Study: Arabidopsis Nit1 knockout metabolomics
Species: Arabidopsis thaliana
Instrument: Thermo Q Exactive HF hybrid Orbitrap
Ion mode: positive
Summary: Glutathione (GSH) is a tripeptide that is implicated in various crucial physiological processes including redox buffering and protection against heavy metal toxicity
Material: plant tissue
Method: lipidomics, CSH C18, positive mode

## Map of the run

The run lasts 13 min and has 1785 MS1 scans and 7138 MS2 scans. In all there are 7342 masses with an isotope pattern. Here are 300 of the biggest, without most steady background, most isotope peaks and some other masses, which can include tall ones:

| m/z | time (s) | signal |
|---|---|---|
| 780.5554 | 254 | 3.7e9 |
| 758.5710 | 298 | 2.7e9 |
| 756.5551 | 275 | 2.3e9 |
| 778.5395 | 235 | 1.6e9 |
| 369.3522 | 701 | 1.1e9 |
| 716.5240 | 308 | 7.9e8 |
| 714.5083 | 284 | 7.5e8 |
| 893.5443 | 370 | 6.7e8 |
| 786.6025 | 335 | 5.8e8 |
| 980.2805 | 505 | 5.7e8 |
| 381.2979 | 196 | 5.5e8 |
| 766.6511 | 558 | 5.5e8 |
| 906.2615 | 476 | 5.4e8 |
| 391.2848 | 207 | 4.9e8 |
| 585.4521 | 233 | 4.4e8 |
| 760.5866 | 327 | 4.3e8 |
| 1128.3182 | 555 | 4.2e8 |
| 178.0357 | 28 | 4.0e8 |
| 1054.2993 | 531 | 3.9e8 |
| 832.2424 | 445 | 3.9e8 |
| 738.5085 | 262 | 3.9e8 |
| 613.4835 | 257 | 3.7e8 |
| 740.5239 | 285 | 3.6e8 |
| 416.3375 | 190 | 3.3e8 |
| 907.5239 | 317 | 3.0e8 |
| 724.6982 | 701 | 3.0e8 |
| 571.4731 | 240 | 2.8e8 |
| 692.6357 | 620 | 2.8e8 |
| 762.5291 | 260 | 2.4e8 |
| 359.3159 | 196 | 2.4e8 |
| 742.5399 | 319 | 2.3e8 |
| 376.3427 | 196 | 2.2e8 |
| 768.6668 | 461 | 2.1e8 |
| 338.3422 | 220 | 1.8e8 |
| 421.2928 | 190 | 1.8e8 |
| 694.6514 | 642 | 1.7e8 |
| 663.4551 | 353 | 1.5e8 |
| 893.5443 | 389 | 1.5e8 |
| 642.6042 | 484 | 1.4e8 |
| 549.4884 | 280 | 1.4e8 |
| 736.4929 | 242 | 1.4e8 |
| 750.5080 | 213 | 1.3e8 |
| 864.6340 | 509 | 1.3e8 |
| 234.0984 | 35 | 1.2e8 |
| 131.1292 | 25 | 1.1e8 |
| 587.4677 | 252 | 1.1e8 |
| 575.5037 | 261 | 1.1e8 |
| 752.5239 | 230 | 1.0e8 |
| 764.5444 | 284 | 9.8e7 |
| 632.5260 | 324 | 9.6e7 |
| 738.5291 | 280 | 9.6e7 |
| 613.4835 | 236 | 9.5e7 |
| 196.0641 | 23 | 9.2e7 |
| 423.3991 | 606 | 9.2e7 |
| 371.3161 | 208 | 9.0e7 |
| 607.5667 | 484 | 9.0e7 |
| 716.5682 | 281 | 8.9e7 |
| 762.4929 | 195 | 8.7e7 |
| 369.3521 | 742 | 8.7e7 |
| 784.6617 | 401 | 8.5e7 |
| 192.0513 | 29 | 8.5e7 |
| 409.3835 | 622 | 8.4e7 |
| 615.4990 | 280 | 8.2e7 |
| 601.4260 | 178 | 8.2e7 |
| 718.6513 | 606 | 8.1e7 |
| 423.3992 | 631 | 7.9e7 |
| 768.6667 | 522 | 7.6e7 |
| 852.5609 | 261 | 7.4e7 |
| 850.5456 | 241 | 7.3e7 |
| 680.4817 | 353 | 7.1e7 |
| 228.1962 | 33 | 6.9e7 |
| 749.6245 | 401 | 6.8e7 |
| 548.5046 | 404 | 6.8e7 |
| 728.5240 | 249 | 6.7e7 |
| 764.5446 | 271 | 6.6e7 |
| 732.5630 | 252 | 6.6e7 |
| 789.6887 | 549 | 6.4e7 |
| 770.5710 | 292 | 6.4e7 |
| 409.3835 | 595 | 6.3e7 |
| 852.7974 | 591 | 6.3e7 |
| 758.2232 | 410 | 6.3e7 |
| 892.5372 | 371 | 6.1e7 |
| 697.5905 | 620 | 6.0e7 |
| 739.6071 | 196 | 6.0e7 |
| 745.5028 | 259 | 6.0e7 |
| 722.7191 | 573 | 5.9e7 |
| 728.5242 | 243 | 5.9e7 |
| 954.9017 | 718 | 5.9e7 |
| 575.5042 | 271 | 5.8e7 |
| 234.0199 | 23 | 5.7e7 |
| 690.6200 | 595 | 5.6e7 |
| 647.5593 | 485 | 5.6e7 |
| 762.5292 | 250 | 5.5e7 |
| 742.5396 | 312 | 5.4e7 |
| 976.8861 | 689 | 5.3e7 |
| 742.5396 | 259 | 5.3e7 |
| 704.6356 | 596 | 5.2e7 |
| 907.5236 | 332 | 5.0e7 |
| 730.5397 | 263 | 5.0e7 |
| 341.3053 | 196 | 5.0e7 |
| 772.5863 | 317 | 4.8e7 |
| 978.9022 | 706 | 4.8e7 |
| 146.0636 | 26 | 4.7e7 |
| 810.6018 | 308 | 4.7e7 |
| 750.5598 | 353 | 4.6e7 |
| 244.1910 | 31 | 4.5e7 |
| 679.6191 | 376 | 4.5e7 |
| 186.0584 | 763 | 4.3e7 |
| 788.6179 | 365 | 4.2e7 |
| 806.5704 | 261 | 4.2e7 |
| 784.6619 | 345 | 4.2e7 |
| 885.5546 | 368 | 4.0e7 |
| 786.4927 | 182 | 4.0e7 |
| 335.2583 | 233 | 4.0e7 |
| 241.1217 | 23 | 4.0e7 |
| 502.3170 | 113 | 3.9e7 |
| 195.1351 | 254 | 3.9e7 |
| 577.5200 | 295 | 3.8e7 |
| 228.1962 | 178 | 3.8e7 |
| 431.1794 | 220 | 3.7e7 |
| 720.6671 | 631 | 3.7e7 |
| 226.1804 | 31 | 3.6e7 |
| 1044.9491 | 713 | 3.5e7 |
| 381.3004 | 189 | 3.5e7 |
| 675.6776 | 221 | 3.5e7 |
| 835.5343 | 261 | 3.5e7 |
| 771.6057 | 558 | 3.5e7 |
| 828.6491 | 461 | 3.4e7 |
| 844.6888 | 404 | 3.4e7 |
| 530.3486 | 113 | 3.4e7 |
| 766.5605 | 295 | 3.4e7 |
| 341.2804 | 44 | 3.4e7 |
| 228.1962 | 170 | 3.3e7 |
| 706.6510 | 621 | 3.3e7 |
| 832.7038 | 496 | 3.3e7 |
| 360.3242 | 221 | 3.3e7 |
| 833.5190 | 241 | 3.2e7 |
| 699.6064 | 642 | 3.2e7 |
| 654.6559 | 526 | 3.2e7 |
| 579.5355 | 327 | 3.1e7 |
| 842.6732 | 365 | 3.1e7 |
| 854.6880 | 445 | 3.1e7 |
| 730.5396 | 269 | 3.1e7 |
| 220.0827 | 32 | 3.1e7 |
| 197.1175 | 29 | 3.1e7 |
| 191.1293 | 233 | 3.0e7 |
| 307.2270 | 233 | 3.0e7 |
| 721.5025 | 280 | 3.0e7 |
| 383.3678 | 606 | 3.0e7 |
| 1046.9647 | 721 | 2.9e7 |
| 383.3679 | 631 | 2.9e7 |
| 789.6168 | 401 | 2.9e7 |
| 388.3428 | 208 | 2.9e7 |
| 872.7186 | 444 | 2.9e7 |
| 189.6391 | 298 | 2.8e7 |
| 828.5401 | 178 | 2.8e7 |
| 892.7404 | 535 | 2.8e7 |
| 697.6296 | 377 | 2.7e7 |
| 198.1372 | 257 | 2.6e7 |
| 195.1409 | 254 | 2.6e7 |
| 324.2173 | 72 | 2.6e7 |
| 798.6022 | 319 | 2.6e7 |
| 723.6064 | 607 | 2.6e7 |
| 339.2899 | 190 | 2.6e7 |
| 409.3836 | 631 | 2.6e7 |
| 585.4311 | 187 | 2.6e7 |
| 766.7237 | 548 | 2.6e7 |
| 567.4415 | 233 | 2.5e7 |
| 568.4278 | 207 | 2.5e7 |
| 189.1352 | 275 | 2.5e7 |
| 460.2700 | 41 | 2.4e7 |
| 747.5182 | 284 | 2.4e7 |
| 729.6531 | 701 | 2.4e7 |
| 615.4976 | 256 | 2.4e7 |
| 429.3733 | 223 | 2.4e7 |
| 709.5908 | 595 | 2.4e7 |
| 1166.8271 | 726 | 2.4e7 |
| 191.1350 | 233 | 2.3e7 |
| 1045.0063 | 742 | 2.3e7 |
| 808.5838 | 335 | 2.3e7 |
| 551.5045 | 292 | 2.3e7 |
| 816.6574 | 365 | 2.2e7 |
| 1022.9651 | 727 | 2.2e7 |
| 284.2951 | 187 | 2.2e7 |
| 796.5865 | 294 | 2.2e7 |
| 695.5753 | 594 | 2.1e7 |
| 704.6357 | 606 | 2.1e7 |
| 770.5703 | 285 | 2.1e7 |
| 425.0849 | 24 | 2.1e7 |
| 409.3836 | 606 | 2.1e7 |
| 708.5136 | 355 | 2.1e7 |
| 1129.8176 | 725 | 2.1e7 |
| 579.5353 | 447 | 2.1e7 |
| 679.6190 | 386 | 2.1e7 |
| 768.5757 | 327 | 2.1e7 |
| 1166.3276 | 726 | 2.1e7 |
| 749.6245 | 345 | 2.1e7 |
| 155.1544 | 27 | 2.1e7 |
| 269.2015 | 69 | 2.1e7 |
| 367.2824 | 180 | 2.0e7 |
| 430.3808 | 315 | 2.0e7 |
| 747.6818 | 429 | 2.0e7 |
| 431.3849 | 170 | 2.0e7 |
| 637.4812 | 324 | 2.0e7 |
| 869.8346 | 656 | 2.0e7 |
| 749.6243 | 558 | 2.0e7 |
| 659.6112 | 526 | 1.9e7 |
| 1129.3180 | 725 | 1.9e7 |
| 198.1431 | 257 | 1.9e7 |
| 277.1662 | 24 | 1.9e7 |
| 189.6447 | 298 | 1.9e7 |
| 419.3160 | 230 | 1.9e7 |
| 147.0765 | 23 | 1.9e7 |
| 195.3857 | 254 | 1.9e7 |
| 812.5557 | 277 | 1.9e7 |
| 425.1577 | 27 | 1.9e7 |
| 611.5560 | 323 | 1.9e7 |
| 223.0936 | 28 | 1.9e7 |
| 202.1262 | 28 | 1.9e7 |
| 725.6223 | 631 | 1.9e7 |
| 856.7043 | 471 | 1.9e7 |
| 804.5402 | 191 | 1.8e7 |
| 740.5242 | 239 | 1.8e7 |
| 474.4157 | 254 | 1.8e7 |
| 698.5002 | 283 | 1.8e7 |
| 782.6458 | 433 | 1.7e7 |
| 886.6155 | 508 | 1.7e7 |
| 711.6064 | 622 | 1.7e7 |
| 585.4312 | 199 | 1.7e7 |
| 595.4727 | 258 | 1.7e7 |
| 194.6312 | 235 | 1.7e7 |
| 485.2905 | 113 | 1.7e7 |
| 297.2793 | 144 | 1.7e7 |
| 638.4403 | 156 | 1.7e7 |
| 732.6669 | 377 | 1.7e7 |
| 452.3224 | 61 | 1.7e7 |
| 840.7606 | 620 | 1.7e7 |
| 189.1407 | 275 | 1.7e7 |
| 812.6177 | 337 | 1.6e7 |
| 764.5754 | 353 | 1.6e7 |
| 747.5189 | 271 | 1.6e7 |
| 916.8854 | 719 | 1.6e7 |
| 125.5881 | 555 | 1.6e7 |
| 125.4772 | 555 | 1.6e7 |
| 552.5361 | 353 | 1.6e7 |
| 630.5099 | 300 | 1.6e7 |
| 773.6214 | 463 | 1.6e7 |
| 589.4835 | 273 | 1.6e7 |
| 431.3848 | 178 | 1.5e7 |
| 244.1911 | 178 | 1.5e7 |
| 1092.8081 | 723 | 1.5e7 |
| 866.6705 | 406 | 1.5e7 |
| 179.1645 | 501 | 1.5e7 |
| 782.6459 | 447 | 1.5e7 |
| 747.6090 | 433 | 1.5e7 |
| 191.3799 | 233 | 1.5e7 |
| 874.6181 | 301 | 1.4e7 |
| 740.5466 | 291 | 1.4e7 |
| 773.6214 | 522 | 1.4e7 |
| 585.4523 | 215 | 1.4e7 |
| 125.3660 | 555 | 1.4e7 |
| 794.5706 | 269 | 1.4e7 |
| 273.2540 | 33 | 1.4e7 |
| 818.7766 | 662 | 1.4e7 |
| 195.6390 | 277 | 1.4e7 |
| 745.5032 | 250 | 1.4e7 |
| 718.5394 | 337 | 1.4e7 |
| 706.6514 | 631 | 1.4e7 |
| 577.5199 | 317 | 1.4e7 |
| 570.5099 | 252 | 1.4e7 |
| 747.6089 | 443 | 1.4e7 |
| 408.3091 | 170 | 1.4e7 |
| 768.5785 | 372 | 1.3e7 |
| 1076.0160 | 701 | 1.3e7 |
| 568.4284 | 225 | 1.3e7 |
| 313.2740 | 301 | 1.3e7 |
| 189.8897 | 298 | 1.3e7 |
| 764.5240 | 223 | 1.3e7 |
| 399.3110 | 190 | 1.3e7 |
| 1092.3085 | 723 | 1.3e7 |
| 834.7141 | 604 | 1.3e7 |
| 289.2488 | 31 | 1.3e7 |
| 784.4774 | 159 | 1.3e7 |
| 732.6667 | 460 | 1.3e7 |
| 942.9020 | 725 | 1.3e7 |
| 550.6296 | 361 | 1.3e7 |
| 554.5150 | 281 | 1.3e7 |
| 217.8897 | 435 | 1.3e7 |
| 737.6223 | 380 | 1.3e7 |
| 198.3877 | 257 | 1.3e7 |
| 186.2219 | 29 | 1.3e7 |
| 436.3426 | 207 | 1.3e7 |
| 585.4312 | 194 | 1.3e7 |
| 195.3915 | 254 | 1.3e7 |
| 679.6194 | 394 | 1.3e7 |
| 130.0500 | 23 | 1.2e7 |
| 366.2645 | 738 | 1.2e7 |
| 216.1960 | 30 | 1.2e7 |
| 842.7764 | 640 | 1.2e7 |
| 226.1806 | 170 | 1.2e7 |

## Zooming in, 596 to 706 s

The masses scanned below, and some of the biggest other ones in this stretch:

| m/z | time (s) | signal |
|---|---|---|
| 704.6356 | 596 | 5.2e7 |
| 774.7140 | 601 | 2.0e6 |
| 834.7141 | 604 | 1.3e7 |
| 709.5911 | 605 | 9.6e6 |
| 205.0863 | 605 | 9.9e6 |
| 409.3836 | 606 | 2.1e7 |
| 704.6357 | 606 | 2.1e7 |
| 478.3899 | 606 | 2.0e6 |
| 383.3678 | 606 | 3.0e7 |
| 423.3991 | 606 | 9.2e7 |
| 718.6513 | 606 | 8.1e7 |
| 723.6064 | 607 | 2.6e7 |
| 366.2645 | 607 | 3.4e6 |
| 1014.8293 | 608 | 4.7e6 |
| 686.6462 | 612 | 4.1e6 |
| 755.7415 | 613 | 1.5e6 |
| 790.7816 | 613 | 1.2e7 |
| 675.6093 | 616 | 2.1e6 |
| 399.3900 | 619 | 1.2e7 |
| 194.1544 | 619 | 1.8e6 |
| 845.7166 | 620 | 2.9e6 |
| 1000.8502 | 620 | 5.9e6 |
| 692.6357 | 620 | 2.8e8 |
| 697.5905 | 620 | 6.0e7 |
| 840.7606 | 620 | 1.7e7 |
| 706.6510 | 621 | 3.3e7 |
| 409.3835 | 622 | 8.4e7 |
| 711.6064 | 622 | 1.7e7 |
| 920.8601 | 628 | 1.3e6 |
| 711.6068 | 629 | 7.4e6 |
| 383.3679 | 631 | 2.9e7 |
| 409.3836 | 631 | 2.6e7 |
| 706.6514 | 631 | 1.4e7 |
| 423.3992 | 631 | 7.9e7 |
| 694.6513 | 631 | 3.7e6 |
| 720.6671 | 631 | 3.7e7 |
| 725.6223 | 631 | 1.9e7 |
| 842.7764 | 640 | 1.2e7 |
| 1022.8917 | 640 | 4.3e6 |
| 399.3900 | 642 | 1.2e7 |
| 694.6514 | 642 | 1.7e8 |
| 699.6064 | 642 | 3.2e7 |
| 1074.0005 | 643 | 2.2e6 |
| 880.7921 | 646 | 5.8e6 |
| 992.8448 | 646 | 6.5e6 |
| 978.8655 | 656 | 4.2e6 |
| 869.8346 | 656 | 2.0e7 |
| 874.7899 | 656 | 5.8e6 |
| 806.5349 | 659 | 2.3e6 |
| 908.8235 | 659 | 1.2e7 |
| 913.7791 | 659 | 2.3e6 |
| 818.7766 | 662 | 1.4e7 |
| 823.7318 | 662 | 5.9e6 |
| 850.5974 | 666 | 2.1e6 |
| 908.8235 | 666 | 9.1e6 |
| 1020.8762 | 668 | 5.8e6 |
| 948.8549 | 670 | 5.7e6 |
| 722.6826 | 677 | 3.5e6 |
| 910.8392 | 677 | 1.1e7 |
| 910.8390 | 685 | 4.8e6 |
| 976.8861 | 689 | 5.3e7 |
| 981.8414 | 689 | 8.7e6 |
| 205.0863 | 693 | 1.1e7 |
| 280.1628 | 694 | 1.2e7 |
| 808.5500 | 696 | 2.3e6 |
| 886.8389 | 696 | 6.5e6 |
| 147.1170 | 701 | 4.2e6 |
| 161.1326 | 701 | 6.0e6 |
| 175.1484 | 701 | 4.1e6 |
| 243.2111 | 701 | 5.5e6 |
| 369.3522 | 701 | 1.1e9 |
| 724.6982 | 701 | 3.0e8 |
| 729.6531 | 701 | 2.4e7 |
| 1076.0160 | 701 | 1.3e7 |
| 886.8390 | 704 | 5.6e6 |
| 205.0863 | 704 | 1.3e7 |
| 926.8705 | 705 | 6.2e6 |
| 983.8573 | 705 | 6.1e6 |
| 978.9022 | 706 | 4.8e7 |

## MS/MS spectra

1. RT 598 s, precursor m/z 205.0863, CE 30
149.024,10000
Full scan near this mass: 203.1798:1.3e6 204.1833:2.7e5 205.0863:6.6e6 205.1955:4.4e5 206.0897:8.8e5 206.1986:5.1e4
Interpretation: Ion formula C12H13O3+; adduct and structure open. Estimated probability 0.96.
Peak assignments: 149.024 = C8H5O3+ loss of C4H8

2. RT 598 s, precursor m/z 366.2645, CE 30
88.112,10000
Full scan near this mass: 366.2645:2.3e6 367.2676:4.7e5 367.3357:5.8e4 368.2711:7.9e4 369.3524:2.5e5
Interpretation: Tentative composition C21H36NO4+. Estimated probability 0.74.
Peak assignments: 88.112 = C5H14N+

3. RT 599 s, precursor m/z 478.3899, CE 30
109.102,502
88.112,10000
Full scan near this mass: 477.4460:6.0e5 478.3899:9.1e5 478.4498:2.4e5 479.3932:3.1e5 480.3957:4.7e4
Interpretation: Ion formula C29H52NO4+; adduct and structure open. Estimated probability 0.99.
Peak assignments: 109.102 = C8H13+; 88.112 = C5H14N+

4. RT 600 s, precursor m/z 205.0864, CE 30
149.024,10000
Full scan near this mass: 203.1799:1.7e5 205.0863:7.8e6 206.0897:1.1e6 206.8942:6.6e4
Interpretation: Ion formula C12H13O3+; adduct and structure open. Estimated probability 0.96.
Peak assignments: 149.024 = C8H5O3+ loss of C4H8

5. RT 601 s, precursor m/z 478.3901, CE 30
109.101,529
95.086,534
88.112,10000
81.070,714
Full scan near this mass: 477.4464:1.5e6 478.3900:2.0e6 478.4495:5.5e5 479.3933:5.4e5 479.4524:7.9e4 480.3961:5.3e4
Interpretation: Ion formula C29H52NO4+; adduct and structure open. Estimated probability 0.99.
Peak assignments: 109.101 = C8H13+; 95.086 = C7H11+; 88.112 = C5H14N+; 81.070 = C6H9+

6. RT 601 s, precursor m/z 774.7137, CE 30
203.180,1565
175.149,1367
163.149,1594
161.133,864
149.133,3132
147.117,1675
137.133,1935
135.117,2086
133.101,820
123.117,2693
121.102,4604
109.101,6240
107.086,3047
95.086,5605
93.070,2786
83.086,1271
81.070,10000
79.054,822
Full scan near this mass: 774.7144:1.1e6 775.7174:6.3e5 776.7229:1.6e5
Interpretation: Ion C53H92NO2+, likely [M+NH4]+ of C53H88O2; structure open. Estimated probability 0.92.
Peak assignments: 203.180 = C15H23+; 175.149 = C13H19+; 163.149 = C12H19+; 161.133 = C12H17+; 149.133 = C11H17+; 147.117 = C11H15+; 137.133 = C10H17+; 135.117 = C10H15+; 133.101 = C10H13+; 123.117 = C9H15+; 109.101 = C8H13+; 107.086 = C8H11+; 95.086 = C7H11+; 93.070 = C7H9+; 83.086 = C6H11+; 81.070 = C6H9+; 79.054 = C6H7+

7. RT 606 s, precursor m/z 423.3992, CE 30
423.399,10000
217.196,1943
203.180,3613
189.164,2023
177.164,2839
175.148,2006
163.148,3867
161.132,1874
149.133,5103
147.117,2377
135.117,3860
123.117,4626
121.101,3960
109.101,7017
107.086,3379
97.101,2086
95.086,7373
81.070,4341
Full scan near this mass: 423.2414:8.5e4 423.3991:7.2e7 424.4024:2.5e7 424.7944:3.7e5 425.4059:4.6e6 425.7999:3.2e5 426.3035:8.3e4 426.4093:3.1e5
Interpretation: Ion formula C31H51+; adduct and structure open. May be an in-source fragment. Estimated probability 0.92.
Peak assignments: 423.399 = C31H51+ precursor; 217.196 = C16H25+; 203.180 = C15H23+; 189.164 = C14H21+; 177.164 = C13H21+; 175.148 = C13H19+; 163.148 = C12H19+; 161.132 = C12H17+; 149.133 = C11H17+; 147.117 = C11H15+; 135.117 = C10H15+; 123.117 = C9H15+; 109.101 = C8H13+; 107.086 = C8H11+; 97.101 = C7H13+; 95.086 = C7H11+; 81.070 = C6H9+

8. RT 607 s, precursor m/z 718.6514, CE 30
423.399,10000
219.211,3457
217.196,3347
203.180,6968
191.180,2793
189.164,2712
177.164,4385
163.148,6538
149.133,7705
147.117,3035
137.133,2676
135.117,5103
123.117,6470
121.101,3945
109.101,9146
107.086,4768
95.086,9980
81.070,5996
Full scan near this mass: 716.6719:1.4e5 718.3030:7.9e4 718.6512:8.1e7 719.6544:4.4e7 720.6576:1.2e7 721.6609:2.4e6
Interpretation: Ion C49H84NO2+, likely [M+NH4]+ of C49H80O2; structure open. Estimated probability 0.96.
Peak assignments: 423.399 = C31H51+; 219.211 = C16H27+; 217.196 = C16H25+; 203.180 = C15H23+; 191.180 = C14H23+; 189.164 = C14H21+; 177.164 = C13H21+; 163.148 = C12H19+; 149.133 = C11H17+; 147.117 = C11H15+; 137.133 = C10H17+; 135.117 = C10H15+; 123.117 = C9H15+; 109.101 = C8H13+; 107.086 = C8H11+; 95.086 = C7H11+; 81.070 = C6H9+
Chance of each structure for C49H80O2 [M+NH4]+: 18% C=C(CCC(C)C1CCC2(C)C3CCC4C(C)(C)C(OC(=O)CCCCCCCC=CCC=CCC=CCC)CCC45CC35CCC12C)C(C)C (in silico); 3% CCC=CCC=CCC=CCCCCCCCC(=O)OC1CCC2(C)C3=C(CCC2C1C)C1(C)CCC(C(C)CCC(CC)=C(C)C)C1(C)CC3; 79% other

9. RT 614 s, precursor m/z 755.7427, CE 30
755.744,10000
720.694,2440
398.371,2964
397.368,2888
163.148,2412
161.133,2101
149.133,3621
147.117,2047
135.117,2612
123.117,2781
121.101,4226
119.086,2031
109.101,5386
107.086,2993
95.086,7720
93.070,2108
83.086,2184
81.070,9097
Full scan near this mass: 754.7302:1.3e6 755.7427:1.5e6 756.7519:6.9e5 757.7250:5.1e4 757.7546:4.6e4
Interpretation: Ranked ion formulas (unconfirmed): C55H95+ 0.13. Fragments with one fitting formula: 163.148 C12H19+, 161.133 C12H17+, 149.133 C11H17+, 147.117 C11H15+, 135.117 C10H15+, 123.117 C9H15+, 119.086 C9H11+, 109.101 C8H13+, 107.086 C8H11+, 95.086 C7H11+, 93.070 C7H9+, 83.086 C6H11+, 81.070 C6H9+.

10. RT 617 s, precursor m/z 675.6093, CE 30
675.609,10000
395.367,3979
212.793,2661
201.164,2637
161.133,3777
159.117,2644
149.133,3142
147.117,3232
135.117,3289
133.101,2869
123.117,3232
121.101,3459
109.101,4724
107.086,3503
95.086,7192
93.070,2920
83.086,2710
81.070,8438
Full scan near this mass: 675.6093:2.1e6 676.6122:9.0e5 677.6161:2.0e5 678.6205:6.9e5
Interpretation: Tentative composition C47H79O2+. This ion alone may not settle the call. Estimated probability 0.77.
Peak assignments: 675.609 = C47H79O2+ precursor; 395.367 = C29H47+; 201.164 = C15H21+; 161.133 = C12H17+; 159.117 = C12H15+; 149.133 = C11H17+; 147.117 = C11H15+; 135.117 = C10H15+; 133.101 = C10H13+; 123.117 = C9H15+; 109.101 = C8H13+; 107.086 = C8H11+; 95.086 = C7H11+; 93.070 = C7H9+; 83.086 = C6H11+; 81.070 = C6H9+

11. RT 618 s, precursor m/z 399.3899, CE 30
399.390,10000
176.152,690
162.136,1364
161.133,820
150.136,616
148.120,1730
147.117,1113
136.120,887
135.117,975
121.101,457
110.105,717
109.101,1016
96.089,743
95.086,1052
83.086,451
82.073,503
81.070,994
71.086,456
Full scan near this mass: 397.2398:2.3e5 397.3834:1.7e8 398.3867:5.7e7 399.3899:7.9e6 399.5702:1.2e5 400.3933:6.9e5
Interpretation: Fragments with one fitting formula: 161.133 C12H17+, 147.117 C11H15+, 135.117 C10H15+, 109.101 C8H13+, 95.086 C7H11+, 83.086 C6H11+, 81.070 C6H9+, 71.086 C5H11+.

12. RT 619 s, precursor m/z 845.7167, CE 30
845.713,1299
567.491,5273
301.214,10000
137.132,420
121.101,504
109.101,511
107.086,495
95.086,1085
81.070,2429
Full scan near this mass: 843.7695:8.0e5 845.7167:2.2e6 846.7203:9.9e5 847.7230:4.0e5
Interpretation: Tentative composition C58H94NaO2+. This ion alone may not settle the call. Estimated probability 0.70.
Peak assignments: 845.713 = C58H94NaO2+ precursor; 301.214 = C18H30NaO2+; 137.132 = C10H17+; 109.101 = C8H13+; 107.086 = C8H11+; 95.086 = C7H11+; 81.070 = C6H9+

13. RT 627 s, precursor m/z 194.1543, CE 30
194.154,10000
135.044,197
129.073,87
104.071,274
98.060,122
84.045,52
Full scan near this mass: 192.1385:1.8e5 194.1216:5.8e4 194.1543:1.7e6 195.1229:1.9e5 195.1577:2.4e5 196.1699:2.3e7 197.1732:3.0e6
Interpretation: Tentative composition C12H20NO+. The call may need more than this one scan.

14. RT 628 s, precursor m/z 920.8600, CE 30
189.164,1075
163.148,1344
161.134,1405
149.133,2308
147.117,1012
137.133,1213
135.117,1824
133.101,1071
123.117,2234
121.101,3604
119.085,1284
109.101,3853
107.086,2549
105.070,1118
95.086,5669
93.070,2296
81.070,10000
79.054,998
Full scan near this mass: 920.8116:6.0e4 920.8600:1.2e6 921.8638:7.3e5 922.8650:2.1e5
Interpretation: Fragments with one fitting formula: 163.148 C12H19+, 149.133 C11H17+, 147.117 C11H15+, 137.133 C10H17+, 135.117 C10H15+, 133.101 C10H13+, 123.117 C9H15+, 119.085 C9H11+, 109.101 C8H13+, 107.086 C8H11+, 105.070 C8H9+, 95.086 C7H11+, 93.070 C7H9+, 81.070 C6H9+, 79.054 C6H7+.

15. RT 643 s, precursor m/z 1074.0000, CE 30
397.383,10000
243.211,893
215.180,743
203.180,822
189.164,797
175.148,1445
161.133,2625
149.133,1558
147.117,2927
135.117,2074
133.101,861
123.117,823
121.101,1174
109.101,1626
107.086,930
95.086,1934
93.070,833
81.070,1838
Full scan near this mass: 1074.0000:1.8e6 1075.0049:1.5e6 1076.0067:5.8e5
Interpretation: Fragments with one fitting formula: 161.133 C12H17+, 149.133 C11H17+, 147.117 C11H15+, 135.117 C10H15+, 133.101 C10H13+, 123.117 C9H15+, 109.101 C8H13+, 107.086 C8H11+, 95.086 C7H11+, 93.070 C7H9+, 81.070 C6H9+.

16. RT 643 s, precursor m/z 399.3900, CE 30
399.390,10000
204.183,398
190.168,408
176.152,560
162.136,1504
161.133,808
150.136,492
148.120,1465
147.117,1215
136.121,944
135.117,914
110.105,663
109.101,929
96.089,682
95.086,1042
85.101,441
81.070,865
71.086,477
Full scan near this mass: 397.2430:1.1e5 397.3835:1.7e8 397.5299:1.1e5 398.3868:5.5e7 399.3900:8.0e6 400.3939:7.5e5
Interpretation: Fragments with one fitting formula: 161.133 C12H17+, 147.117 C11H15+, 135.117 C10H15+, 109.101 C8H13+, 95.086 C7H11+, 85.101 C6H13+, 81.070 C6H9+, 71.086 C5H11+.

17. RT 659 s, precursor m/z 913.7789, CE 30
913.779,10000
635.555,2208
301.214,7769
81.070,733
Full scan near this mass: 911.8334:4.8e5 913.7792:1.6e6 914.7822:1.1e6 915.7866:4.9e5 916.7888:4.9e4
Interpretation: Tentative composition C63H102NaO2+. This ion alone may not settle the call. Estimated probability 0.71.
Peak assignments: 913.779 = C63H102NaO2+ precursor; 301.214 = C18H30NaO2+; 81.070 = C6H9+

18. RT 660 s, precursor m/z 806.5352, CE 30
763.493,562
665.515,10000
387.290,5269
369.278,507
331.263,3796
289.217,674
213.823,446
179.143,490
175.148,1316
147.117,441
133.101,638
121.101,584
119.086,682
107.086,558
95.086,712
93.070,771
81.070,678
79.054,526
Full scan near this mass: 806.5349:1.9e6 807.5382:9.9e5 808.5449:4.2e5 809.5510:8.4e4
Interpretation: Tentative composition C45H77NO9P+. Estimated probability 0.86.
Peak assignments: 763.493 = C43H72O9P+ loss of C2H5N; 665.515 = C43H69O5+; 387.290 = C25H39O3+; 369.278 = C25H37O2+; 331.263 = C22H35O2+; 289.217 = C19H29O2+; 179.143 = C12H19O+; 175.148 = C13H19+; 147.117 = C11H15+; 133.101 = C10H13+; 119.086 = C9H11+; 107.086 = C8H11+; 95.086 = C7H11+; 93.070 = C7H9+; 81.070 = C6H9+; 79.054 = C6H7+

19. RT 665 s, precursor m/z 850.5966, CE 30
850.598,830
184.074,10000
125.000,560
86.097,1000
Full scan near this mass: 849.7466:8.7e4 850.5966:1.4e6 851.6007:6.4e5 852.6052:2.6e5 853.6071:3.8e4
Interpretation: Ion C48H85NO9P+, likely [M+H]+ of C48H84NO9P; structure open. Estimated probability 0.89.
Peak assignments: 850.598 = C48H85NO9P+ precursor; 184.074 = C5H15NO4P+; 125.000 = C2H6O4P+; 86.097 = C5H12N+

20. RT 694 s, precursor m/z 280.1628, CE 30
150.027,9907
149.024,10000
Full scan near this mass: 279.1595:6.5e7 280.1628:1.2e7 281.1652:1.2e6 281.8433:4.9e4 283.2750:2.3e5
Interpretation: [M+H]+ of C16H22O4; a weak lead is Dibutyl phthalate, CCCCOC(=O)c1ccccc1C(=O)OCCCC or something close to it. Estimated probability 0.58. Likely class: Benzene and substituted derivatives. What was isolated is the M+1 isotope of that ion.

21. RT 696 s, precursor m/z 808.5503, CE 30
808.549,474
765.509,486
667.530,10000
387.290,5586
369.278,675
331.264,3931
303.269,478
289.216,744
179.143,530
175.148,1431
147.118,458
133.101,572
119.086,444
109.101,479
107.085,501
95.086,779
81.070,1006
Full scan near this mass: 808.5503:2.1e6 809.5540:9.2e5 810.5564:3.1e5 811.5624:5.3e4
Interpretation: Tentative composition C45H79NO9P+. Estimated probability 0.88. Likely class: Glycerophospholipids.
Peak assignments: 808.549 = C45H79NO9P+ precursor; 765.509 = C43H74O9P+ loss of C2H5N; 667.530 = C43H71O5+; 387.290 = C25H39O3+; 369.278 = C25H37O2+; 331.264 = C22H35O2+; 303.269 = C21H35O+; 289.216 = C19H29O2+; 179.143 = C12H19O+; 175.148 = C13H19+; 147.118 = C11H15+; 133.101 = C10H13+; 119.086 = C9H11+; 109.101 = C8H13+; 107.085 = C8H11+; 95.086 = C7H11+; 81.070 = C6H9+

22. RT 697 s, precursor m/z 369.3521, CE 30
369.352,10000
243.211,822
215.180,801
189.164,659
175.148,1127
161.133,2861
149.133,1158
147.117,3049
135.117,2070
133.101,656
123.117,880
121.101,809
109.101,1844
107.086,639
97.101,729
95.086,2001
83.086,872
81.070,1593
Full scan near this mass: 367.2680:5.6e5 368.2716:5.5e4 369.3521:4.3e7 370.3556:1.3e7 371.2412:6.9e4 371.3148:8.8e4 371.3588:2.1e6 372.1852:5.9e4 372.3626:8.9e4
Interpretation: Ion formula C27H45+; adduct and structure open. Estimated probability 1.00. Likely class: Steroids and steroid derivatives.
Peak assignments: 369.352 = C27H45+ precursor; 243.211 = C18H27+; 215.180 = C16H23+; 189.164 = C14H21+; 175.148 = C13H19+; 161.133 = C12H17+; 149.133 = C11H17+; 147.117 = C11H15+; 135.117 = C10H15+; 133.101 = C10H13+; 123.117 = C9H15+; 109.101 = C8H13+; 107.086 = C8H11+; 97.101 = C7H13+; 95.086 = C7H11+; 83.086 = C6H11+; 81.070 = C6H9+

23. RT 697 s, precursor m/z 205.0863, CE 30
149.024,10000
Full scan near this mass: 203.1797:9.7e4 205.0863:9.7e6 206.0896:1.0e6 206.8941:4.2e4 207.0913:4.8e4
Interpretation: Ion formula C12H13O3+; adduct and structure open. Estimated probability 0.97.
Peak assignments: 149.024 = C8H5O3+ loss of C4H8

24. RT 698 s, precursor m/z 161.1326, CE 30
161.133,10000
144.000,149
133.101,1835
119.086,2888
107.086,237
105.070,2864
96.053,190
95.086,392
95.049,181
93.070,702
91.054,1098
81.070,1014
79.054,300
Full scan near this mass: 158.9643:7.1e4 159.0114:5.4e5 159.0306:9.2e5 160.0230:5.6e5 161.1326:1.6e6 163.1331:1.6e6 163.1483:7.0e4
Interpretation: Comes out with scan 22, whose fragments include this mass, so it may be a piece broken off in the ion source. From this scan alone: Ion formula C12H17+; adduct and structure open. Estimated probability 0.99.
Peak assignments: 161.133 = C12H17+ precursor; 133.101 = C10H13+ loss of C2H4; 119.086 = C9H11+ loss of C3H6; 107.086 = C8H11+ loss of C4H6; 105.070 = C8H9+ loss of C4H8; 95.086 = C7H11+ loss of C5H6; 93.070 = C7H9+ loss of C5H8; 91.054 = C7H7+ loss of C5H10; 81.070 = C6H9+ loss of C6H8; 79.054 = C6H7+ loss of C6H10

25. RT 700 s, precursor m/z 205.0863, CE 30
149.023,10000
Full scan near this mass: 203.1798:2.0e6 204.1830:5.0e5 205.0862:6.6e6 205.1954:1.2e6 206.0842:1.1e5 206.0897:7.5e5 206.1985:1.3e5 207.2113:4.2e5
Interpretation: Ion formula C12H13O3+; adduct and structure open. Estimated probability 1.00.
Peak assignments: 149.023 = C8H5O3+ loss of C4H8
Chance of each structure for C12H14O4 [M+H-H2O]+: 27% Diethyl phthalate, CCOC(=O)c1ccccc1C(=O)OCC; 73% other

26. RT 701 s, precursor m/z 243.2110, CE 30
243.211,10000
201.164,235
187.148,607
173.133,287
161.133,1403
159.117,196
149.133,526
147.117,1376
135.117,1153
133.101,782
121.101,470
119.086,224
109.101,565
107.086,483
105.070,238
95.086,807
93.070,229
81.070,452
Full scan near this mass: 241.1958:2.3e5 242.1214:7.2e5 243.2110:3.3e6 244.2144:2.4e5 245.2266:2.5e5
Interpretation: Comes out with scan 22, whose fragments include this mass, so it may be a piece formed before the scan. Without that clue: Ion formula C18H27+; adduct and structure open. Estimated probability 1.00.
Peak assignments: 243.211 = C18H27+ precursor; 201.164 = C15H21+ loss of C3H6; 187.148 = C14H19+ loss of C4H8; 173.133 = C13H17+ loss of C5H10; 161.133 = C12H17+ loss of C6H10; 159.117 = C12H15+ loss of C6H12; 149.133 = C11H17+ loss of C7H10; 147.117 = C11H15+ loss of C7H12; 135.117 = C10H15+; 133.101 = C10H13+; 119.086 = C9H11+; 109.101 = C8H13+; 107.086 = C8H11+; 105.070 = C8H9+; 95.086 = C7H11+; 93.070 = C7H9+; 81.070 = C6H9+

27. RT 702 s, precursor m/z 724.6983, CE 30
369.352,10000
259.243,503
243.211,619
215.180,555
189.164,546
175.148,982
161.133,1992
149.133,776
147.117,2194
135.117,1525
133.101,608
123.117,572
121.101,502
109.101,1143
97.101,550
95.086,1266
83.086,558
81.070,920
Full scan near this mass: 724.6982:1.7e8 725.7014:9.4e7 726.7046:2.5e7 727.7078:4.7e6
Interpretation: Lipid: CE 22:1 (C49H86O2, [M+NH4]+).
Peak assignments: 369.352 = C27H45+; 259.243 = C19H31+; 243.211 = C18H27+; 215.180 = C16H23+; 189.164 = C14H21+; 175.148 = C13H19+; 161.133 = C12H17+; 149.133 = C11H17+; 147.117 = C11H15+; 135.117 = C10H15+; 133.101 = C10H13+; 123.117 = C9H15+; 109.101 = C8H13+; 97.101 = C7H13+; 95.086 = C7H11+; 83.086 = C6H11+; 81.070 = C6H9+

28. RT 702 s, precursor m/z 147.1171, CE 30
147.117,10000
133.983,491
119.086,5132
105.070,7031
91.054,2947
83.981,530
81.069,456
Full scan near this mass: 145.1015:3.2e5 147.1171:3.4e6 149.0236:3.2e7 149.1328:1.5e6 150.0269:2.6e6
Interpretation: Comes out with scan 27, whose fragments include this mass, so it may be a piece formed before the scan. Without that clue: Ion formula C11H15+; adduct and structure open. Estimated probability 1.00.
Peak assignments: 147.117 = C11H15+ precursor; 119.086 = C9H11+ loss of C2H4; 105.070 = C8H9+ loss of C3H6; 91.054 = C7H7+ loss of C4H8; 81.069 = C6H9+ loss of C5H6

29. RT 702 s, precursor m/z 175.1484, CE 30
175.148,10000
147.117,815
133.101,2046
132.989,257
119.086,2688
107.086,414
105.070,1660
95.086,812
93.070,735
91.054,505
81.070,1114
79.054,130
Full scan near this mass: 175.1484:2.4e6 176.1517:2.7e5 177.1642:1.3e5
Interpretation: Comes out with scan 22, whose fragments include this mass, so it may be a piece formed before the scan. Going by this scan only: Ion formula C13H19+; adduct and structure open. Estimated probability 1.00.
Peak assignments: 175.148 = C13H19+ precursor; 147.117 = C11H15+ loss of C2H4; 133.101 = C10H13+ loss of C3H6; 119.086 = C9H11+ loss of C4H8; 107.086 = C8H11+ loss of C5H8; 105.070 = C8H9+ loss of C5H10; 95.086 = C7H11+ loss of C6H8; 93.070 = C7H9+ loss of C6H10; 91.054 = C7H7+ loss of C6H12; 81.070 = C6H9+ loss of C7H10; 79.054 = C6H7+ loss of C7H12

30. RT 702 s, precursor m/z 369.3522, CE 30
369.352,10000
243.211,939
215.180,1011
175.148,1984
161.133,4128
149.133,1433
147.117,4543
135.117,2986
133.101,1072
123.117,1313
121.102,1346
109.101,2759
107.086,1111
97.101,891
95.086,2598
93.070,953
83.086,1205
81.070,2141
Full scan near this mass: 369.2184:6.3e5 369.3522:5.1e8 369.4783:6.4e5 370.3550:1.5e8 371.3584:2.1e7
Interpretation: Ion formula C27H45+; adduct and structure open. Estimated probability 1.00. Likely class: Steroids and steroid derivatives.
Peak assignments: 369.352 = C27H45+ precursor; 243.211 = C18H27+; 215.180 = C16H23+; 175.148 = C13H19+; 161.133 = C12H17+; 149.133 = C11H17+; 147.117 = C11H15+; 135.117 = C10H15+; 133.101 = C10H13+; 123.117 = C9H15+; 109.101 = C8H13+; 107.086 = C8H11+; 97.101 = C7H13+; 95.086 = C7H11+; 93.070 = C7H9+; 83.086 = C6H11+; 81.070 = C6H9+

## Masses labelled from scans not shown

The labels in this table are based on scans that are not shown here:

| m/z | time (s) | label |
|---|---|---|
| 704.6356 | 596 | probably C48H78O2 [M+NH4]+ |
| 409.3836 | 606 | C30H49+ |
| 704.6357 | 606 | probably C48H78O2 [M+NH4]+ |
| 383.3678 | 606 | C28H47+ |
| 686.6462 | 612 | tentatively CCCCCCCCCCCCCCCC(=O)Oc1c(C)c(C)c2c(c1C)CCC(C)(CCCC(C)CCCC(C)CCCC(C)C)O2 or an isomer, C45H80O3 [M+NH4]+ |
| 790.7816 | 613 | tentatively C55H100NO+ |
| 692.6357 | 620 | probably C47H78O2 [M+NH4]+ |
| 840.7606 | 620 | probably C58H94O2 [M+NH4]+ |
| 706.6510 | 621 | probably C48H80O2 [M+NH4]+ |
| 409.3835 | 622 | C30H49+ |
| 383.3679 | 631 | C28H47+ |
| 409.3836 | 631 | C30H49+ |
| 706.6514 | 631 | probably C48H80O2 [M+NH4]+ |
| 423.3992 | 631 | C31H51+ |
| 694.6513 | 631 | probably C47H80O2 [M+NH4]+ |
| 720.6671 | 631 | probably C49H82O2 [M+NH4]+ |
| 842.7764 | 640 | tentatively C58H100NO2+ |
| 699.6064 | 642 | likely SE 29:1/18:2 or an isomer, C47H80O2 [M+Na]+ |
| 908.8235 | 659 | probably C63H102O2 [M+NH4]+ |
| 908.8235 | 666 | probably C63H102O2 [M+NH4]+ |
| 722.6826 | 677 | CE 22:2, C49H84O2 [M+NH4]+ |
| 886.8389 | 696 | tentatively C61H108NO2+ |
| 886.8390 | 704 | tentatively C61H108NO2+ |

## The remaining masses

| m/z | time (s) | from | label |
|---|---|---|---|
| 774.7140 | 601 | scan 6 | probably C53H88O2 [M+NH4]+ |
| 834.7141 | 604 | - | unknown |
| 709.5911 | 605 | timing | probably [M+Na]+ of the molecule that gives 704.6357 (C48H78O2) |
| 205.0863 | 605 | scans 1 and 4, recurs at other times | C12H13O3+ (perhaps background, or a peak's tail) |
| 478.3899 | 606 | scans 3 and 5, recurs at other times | C29H52NO4+ (perhaps background, or a peak's tail) |
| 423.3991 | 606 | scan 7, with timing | C31H51+, probably an in-source fragment of the molecule that gives 718.6513 (C49H80O2) |
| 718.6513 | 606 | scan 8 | probably C49H80O2 [M+NH4]+ |
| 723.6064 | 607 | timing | probably [M+Na]+ of the molecule that gives 718.6513 (C49H80O2) |
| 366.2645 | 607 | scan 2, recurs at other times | tentatively C21H36NO4+ (perhaps background, or a peak's tail) |
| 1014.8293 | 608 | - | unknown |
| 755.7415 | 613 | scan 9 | unknown |
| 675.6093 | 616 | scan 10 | tentatively C47H79O2+ |
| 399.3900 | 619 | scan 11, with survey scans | probably an isotope peak of 397.3834 |
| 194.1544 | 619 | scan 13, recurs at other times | tentatively C12H20NO+ (perhaps background, or a peak's tail) |
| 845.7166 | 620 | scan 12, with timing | probably [M+Na]+ of the molecule that gives 840.7606 (C58H94O2) |
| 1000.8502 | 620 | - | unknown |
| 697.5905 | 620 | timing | probably [M+Na]+ of the molecule that gives 692.6357 (C47H78O2) |
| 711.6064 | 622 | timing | probably [M+Na]+ of the molecule that gives 706.6510 (C48H80O2) |
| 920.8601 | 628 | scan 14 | unknown |
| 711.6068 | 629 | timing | probably [M+Na]+ of the molecule that gives 706.6514 (C48H80O2) |
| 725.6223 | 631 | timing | probably [M+Na]+ of the molecule that gives 720.6671 (C49H82O2) |
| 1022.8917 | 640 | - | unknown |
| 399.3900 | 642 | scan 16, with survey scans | probably an isotope peak of 397.3835 |
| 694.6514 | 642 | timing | probably [M+NH4]+ of the molecule that gives 699.6064 (likely SE 29:1/18:2 or an isomer) |
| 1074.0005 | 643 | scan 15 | unknown |
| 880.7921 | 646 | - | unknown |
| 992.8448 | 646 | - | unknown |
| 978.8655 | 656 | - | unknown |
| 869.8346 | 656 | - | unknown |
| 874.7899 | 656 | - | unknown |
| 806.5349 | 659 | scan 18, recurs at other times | tentatively C45H77NO9P+ (perhaps background, or a peak's tail) |
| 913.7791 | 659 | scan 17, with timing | probably [M+Na]+ of the molecule that gives 908.8235 (C63H102O2) |
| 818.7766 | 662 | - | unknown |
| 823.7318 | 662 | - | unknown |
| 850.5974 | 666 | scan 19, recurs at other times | probably C48H84NO9P [M+H]+ (perhaps background, or a peak's tail) |
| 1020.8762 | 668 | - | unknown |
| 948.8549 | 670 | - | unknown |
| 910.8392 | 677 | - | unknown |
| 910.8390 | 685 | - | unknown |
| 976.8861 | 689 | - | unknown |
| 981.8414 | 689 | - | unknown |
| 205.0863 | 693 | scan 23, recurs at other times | C12H13O3+ (perhaps background, or a peak's tail) |
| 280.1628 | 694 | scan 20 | perhaps an isotope peak of C16H23O4+ |
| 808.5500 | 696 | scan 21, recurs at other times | tentatively C45H79NO9P+ (perhaps background, or a peak's tail) |
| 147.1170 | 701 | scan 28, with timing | C11H15+, probably an in-source fragment of the molecule that gives 724.6982 (CE 22:1) |
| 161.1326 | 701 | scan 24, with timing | C12H17+, probably an in-source fragment of the molecule that gives 724.6982 (CE 22:1) |
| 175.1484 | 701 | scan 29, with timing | C13H19+, probably an in-source fragment of the molecule that gives 369.3522 (C27H45+) |
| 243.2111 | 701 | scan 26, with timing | C18H27+, probably an in-source fragment of the molecule that gives 369.3522 (C27H45+) |
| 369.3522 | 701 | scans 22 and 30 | C27H45+ |
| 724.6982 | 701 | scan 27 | CE 22:1, C49H86O2 [M+NH4]+ |
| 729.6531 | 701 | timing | probably [M+Na]+ of the molecule that gives 724.6982 (CE 22:1) |
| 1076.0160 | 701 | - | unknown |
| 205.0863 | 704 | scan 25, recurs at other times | C12H13O3+ (perhaps background, or a peak's tail) |
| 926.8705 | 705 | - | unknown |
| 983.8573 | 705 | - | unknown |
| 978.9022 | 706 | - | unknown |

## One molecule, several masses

- At 606 s, 2 masses probably come from one molecule, C48H78O2: 704.6357 [M+NH4]+ and 709.5911 [M+Na]+.
- At 606 s, 3 masses probably come from one molecule, C49H80O2: 718.6513 [M+NH4]+, 723.6064 [M+Na]+ and 423.3991 fragment.
- At 620 s, 2 masses probably come from one molecule, C47H78O2: 692.6357 [M+NH4]+ and 697.5905 [M+Na]+.
- At 620 s, 2 masses probably come from one molecule, C58H94O2: 840.7606 [M+NH4]+ and 845.7166 [M+Na]+.
- At 621 s, 2 masses probably come from one molecule, C48H80O2: 706.6510 [M+NH4]+ and 711.6064 [M+Na]+.
- At 631 s, 2 masses probably come from one molecule, C48H80O2: 706.6514 [M+NH4]+ and 711.6068 [M+Na]+.
- At 631 s, 2 masses probably come from one molecule, C49H82O2: 720.6671 [M+NH4]+ and 725.6223 [M+Na]+.
- At 642 s, 2 masses probably come from one molecule, likely SE 29:1/18:2 or an isomer (C47H80O2): 699.6064 [M+Na]+ and 694.6514 [M+NH4]+.
- At 659 s, 2 masses probably come from one molecule, C63H102O2: 908.8235 [M+NH4]+ and 913.7791 [M+Na]+.
- At 701 s, 4 masses probably come from one molecule, CE 22:1 (C49H86O2): 724.6982 [M+NH4]+, 729.6531 [M+Na]+, 147.1170 fragment and 161.1326 fragment.